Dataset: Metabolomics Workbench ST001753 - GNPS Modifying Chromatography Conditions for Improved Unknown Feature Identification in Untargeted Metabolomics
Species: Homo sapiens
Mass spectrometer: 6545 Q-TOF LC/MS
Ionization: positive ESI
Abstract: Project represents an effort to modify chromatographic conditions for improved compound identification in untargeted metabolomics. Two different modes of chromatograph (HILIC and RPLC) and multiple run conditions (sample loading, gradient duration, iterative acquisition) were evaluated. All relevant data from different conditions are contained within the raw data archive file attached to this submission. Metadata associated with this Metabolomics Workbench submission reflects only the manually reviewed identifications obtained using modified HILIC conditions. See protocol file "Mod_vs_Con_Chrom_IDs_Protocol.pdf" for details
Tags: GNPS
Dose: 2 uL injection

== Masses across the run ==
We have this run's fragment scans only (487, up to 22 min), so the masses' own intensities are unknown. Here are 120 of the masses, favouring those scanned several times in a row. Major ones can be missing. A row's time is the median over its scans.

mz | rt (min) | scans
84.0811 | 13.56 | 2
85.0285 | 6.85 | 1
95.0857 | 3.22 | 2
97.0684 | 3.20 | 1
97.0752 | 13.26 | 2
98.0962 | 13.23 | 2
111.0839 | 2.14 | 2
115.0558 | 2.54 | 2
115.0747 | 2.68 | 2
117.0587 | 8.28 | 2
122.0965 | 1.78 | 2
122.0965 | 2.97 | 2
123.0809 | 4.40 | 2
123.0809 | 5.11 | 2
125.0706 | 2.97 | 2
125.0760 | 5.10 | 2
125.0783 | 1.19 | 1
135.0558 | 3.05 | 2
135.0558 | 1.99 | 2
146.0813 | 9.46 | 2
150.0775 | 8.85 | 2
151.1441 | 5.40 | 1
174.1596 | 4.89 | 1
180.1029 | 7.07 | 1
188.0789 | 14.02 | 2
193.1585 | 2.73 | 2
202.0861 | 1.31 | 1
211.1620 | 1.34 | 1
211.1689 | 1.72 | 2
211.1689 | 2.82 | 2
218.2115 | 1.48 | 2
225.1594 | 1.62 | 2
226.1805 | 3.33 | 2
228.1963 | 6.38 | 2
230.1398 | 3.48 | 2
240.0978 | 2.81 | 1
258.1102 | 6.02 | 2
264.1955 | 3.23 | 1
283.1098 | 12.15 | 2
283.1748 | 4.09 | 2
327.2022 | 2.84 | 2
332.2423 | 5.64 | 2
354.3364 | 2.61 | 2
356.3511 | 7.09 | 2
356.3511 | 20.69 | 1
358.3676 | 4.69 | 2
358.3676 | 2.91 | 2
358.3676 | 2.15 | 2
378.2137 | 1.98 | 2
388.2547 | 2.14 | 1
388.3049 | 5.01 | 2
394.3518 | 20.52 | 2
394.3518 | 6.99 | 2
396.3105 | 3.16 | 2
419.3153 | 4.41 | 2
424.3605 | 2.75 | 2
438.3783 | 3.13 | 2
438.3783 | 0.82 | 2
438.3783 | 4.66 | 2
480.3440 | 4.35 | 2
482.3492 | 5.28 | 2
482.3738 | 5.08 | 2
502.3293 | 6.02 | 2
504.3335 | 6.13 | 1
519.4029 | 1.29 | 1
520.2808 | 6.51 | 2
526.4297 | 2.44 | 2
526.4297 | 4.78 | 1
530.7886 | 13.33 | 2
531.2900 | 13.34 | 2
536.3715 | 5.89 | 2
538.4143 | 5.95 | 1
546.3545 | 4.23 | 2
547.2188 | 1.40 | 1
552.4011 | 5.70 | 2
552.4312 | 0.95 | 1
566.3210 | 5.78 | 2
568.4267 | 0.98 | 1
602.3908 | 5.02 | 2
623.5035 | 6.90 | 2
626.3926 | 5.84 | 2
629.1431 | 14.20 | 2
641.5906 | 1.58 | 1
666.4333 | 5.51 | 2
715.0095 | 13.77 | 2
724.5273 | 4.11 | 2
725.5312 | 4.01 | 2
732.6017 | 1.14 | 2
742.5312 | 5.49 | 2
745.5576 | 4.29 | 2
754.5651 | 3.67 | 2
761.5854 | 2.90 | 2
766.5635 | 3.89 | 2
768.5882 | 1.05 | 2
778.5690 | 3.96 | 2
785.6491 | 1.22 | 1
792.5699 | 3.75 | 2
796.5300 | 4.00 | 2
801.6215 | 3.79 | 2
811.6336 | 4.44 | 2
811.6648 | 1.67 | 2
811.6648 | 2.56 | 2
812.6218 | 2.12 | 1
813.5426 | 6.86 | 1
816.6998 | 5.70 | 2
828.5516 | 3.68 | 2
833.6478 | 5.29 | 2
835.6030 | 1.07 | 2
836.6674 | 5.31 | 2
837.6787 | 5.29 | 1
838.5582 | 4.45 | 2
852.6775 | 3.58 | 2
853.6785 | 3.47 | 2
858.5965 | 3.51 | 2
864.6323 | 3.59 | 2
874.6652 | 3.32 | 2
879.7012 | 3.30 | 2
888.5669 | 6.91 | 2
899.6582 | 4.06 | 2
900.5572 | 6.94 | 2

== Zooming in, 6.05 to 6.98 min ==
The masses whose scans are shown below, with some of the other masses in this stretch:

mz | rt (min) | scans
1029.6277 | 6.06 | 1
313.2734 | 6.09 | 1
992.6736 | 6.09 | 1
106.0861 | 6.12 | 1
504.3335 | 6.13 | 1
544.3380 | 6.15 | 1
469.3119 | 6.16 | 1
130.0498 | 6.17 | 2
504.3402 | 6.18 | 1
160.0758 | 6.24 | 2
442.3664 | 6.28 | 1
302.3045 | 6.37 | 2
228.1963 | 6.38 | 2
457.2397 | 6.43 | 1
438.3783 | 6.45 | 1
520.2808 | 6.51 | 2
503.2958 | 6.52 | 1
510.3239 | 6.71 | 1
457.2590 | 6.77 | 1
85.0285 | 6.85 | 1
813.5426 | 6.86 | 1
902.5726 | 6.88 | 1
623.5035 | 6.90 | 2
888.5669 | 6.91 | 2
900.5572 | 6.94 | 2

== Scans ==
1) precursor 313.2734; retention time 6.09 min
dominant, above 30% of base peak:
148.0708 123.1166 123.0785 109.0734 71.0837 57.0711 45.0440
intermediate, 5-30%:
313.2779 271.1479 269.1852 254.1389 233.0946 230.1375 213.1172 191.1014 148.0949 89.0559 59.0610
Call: Composition C19H37O3+; not identified further. Some main peaks are unassigned, so the spectrum may be mixed.

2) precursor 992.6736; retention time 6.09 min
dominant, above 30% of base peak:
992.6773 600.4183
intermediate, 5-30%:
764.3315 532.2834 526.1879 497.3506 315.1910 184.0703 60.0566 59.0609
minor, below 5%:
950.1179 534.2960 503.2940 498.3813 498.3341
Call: Tentative composition C48H101N2O14P2+. The selected precursor is its M+1 isotope peak.

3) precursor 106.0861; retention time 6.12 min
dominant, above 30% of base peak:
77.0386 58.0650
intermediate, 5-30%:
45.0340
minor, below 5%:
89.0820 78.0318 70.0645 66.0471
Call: Tentative composition C4H12NO2+.
Peak assignments: 45.0340 C2H5O+ (loss of C2H7NO); 58.0650 C3H8N+ (loss of CH4O2)

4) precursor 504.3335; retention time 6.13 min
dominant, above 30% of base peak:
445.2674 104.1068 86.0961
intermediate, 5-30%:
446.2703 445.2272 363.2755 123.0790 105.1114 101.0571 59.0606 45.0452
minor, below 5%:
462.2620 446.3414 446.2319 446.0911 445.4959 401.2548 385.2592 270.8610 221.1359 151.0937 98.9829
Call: Small ions: 104.1068 C5H14NO+, 86.0961 C5H12N+, 59.0606 C2H7N2+.

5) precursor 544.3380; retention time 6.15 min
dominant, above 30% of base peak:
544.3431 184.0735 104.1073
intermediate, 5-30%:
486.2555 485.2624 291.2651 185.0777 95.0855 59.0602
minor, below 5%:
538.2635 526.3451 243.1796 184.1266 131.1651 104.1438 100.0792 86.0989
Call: [M+H]+ of LPC 20:4, C28H50NO7P.
Peak assignments: 95.0855 C7H11+; 104.1073 C5H14NO+; 184.0735 C5H15NO4P+; 485.2624 C25H42O7P+ (loss of C3H9N); 544.3431 C28H51NO7P+ precursor

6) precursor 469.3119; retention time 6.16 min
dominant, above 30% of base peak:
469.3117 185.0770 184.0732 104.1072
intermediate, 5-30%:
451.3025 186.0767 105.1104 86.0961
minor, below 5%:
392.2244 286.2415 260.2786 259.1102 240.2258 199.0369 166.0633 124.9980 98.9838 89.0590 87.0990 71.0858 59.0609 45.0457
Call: Composition C22H47NO7P+; not identified further. The selected precursor is its M+1 isotope peak.

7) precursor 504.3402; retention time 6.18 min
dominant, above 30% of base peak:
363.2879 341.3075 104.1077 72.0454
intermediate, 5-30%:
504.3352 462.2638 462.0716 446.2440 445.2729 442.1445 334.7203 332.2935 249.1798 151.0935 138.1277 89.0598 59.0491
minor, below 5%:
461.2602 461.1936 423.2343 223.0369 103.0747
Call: Small ions: 138.1277 C9H16N+, 104.1077 C5H14NO+, 89.0598 C4H9O2+, 72.0454 C3H6NO+, 59.0491 C3H7O+.

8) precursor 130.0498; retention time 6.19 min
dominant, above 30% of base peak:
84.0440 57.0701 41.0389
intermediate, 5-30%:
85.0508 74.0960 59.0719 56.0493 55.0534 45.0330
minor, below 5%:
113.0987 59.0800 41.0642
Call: C5H8NO3+; most likely C5H7NO3 as [M+H]+. No structure assigned. Likely class: Carboxylic acids and derivatives.
Peak assignments: 41.0389 C3H5+ (loss of C2H3NO3); 45.0330 C2H5O+ (loss of C3H3NO2); 55.0534 C4H7+ (loss of CHNO3); 56.0493 C3H6N+ (loss of C2H2O3); 84.0440 C4H6NO+ (loss of CH2O2)
Candidates, with the chance of each: 0.22 Pyroglutamic acid, O=C1CCC(C(=O)O)N1 as [M+H]+; 0.07 glutamic acid, NC(CCC(=O)O)C(=O)O as [M+H-H2O]+; 0.71 other

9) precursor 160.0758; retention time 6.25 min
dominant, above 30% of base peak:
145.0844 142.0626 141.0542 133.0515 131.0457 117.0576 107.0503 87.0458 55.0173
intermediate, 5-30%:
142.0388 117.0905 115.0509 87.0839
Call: C10H10NO+; most likely C10H9NO as [M+H]+. No structure assigned. Some main peaks are unassigned, so the spectrum may be mixed.

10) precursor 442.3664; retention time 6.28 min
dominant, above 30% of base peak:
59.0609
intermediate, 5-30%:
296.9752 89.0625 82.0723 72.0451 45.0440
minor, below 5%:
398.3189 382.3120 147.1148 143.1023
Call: Small ions: 72.0451 C3H6NO+, 59.0609 C2H7N2+.

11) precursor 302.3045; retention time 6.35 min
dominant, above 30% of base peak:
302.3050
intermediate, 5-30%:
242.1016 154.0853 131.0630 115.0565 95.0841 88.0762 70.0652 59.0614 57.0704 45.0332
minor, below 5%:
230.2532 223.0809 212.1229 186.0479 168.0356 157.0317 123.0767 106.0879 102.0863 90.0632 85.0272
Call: Tentative composition C18H40NO2+.

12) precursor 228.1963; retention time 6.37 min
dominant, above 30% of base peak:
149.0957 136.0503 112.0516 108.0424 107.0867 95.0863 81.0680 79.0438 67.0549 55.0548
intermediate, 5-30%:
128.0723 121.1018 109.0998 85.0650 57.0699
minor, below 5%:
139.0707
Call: Composition C13H26NO2+; not identified further.

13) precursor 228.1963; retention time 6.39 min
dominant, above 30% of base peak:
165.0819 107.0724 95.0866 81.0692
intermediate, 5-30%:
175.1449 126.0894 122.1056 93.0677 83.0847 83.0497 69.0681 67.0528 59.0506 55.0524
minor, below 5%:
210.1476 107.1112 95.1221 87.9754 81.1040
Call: C13H26NO2+; most likely C13H25NO2 as [M+H]+. No structure assigned.
Peak assignments: 81.0692 C6H9+; 83.0497 C5H7O+; 83.0847 C6H11+; 95.0866 C7H11+; 107.0724 C7H9N+•

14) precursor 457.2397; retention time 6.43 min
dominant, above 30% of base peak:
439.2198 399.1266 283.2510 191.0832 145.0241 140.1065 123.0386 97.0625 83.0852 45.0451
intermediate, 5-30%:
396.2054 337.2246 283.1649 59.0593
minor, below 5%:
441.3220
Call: Small ions: 83.0852 C6H11+, 59.0593 C2H7N2+.

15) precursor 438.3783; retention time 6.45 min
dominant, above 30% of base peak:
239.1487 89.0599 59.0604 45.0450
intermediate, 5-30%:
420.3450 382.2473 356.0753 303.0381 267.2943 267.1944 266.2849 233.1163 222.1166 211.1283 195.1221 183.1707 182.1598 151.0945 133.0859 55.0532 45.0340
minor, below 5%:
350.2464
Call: Tentative composition C23H52NO6+. The call may need more than this one scan. Some main peaks are unassigned, so the spectrum may be mixed.

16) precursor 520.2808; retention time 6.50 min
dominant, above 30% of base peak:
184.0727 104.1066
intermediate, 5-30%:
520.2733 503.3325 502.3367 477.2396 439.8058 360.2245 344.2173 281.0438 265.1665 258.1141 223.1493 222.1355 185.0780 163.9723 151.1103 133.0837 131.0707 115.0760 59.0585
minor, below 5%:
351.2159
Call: Ranked ion formulas (unconfirmed): C30H38N3O5+, score 0.09. Small ions: 131.0707 C6H11O3+, 115.0760 C6H11O2+, 104.1066 C5H14NO+.

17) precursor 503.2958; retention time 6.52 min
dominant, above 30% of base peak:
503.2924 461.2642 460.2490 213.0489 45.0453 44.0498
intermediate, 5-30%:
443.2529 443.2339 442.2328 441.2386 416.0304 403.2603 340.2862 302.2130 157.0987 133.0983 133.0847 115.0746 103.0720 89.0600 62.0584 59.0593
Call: Small ions: 89.0600 C4H9O2+, 59.0593 C2H7N2+, 44.0498 C2H6N+.

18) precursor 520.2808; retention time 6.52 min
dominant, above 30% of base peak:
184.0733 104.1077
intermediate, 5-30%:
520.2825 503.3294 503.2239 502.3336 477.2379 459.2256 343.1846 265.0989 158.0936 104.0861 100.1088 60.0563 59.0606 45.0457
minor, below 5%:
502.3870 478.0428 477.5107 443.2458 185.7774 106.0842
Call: Ranked ion formulas (unconfirmed): C30H38N3O5+, score 0.11. Small ions: 104.1077 C5H14NO+, 59.0606 C2H7N2+.

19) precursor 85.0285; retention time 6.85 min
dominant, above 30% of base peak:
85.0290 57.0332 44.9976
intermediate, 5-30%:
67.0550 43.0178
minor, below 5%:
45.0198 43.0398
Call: Tentative composition C4H5O2+. May be an in-source fragment.
Peak assignments: 43.0178 C2H3O+ (loss of C2H2O); 44.9976 CHO2+ (loss of C3H4); 57.0332 C3H5O+ (loss of CO); 85.0290 C4H5O2+ precursor

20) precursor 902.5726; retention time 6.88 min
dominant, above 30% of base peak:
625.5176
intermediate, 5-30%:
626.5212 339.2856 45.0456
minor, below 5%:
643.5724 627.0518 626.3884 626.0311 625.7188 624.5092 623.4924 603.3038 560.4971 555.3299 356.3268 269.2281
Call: [M+NH4]+ of PI 38:5, C47H81O13P (rule-based lipid annotation). Only the total of carbons and double bonds is known.

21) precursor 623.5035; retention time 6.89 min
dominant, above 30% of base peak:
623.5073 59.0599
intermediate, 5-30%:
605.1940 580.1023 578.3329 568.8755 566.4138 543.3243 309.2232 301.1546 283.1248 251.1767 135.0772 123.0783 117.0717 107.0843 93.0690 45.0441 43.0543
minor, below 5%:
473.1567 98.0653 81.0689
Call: Small ions: 59.0599 C2H7N2+, 43.0543 C3H7+.

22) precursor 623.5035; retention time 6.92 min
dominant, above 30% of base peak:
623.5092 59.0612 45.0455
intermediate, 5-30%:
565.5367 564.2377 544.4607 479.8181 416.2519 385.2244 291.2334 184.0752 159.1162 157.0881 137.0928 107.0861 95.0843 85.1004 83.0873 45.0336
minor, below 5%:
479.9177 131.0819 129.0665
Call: Small ions: 159.1162 C12H15+, 107.0861 C8H11+, 85.1004 C6H13+, 59.0612 C2H7N2+, 45.0336 C2H5O+.

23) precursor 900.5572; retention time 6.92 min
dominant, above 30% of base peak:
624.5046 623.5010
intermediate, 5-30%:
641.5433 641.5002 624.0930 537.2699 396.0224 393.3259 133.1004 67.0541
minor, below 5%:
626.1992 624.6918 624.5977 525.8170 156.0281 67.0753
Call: Tentative composition C47H83NO13P+.
Peak assignments: 67.0541 C5H7+; 133.1004 C10H13+; 156.0281 C6H6NO4+

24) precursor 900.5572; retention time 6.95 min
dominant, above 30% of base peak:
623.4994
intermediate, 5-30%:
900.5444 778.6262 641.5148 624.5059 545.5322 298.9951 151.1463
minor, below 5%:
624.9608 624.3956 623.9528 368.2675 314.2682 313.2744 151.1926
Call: Fragments are those of a phosphatidylinositol. Mass fits PI 38:6, C47H79O13P, as [M+NH4]+. Only the total of carbons and double bonds is known.
Peak assignments: 313.2744 C19H37O3+; 545.5322 C37H69O2+; 624.5059 C33H70NO9+

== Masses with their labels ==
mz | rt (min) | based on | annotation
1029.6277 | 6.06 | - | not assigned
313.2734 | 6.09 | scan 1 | probably C19H37O3+ (the spectrum may be mixed)
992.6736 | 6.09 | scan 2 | perhaps an isotope peak of C48H101N2O14P2+
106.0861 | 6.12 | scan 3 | tentatively C4H12NO2+
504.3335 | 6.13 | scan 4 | not assigned
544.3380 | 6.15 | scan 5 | LPC 20:4, C28H50NO7P [M+H]+
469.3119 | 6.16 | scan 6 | perhaps an isotope peak of C22H47NO7P+
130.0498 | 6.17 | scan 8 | probably C5H7NO3 [M+H]+
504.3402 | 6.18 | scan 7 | not assigned
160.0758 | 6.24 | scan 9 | probably C10H9NO [M+H]+ (the spectrum may be mixed)
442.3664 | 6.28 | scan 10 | not assigned
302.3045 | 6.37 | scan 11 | tentatively C18H40NO2+
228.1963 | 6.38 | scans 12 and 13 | probably C13H25NO2 [M+H]+
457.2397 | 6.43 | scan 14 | not assigned
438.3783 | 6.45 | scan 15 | tentatively C23H52NO6+ (the spectrum may be mixed)
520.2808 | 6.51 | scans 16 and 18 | not assigned
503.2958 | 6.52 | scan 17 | not assigned
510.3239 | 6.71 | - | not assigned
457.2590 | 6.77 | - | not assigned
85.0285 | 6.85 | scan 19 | tentatively C4H5O2+
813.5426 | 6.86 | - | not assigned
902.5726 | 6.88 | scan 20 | PI 38:5, C47H81O13P [M+NH4]+
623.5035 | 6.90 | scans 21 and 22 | not assigned
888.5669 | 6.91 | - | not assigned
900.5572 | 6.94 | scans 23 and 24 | PI 38:6, C47H79O13P [M+NH4]+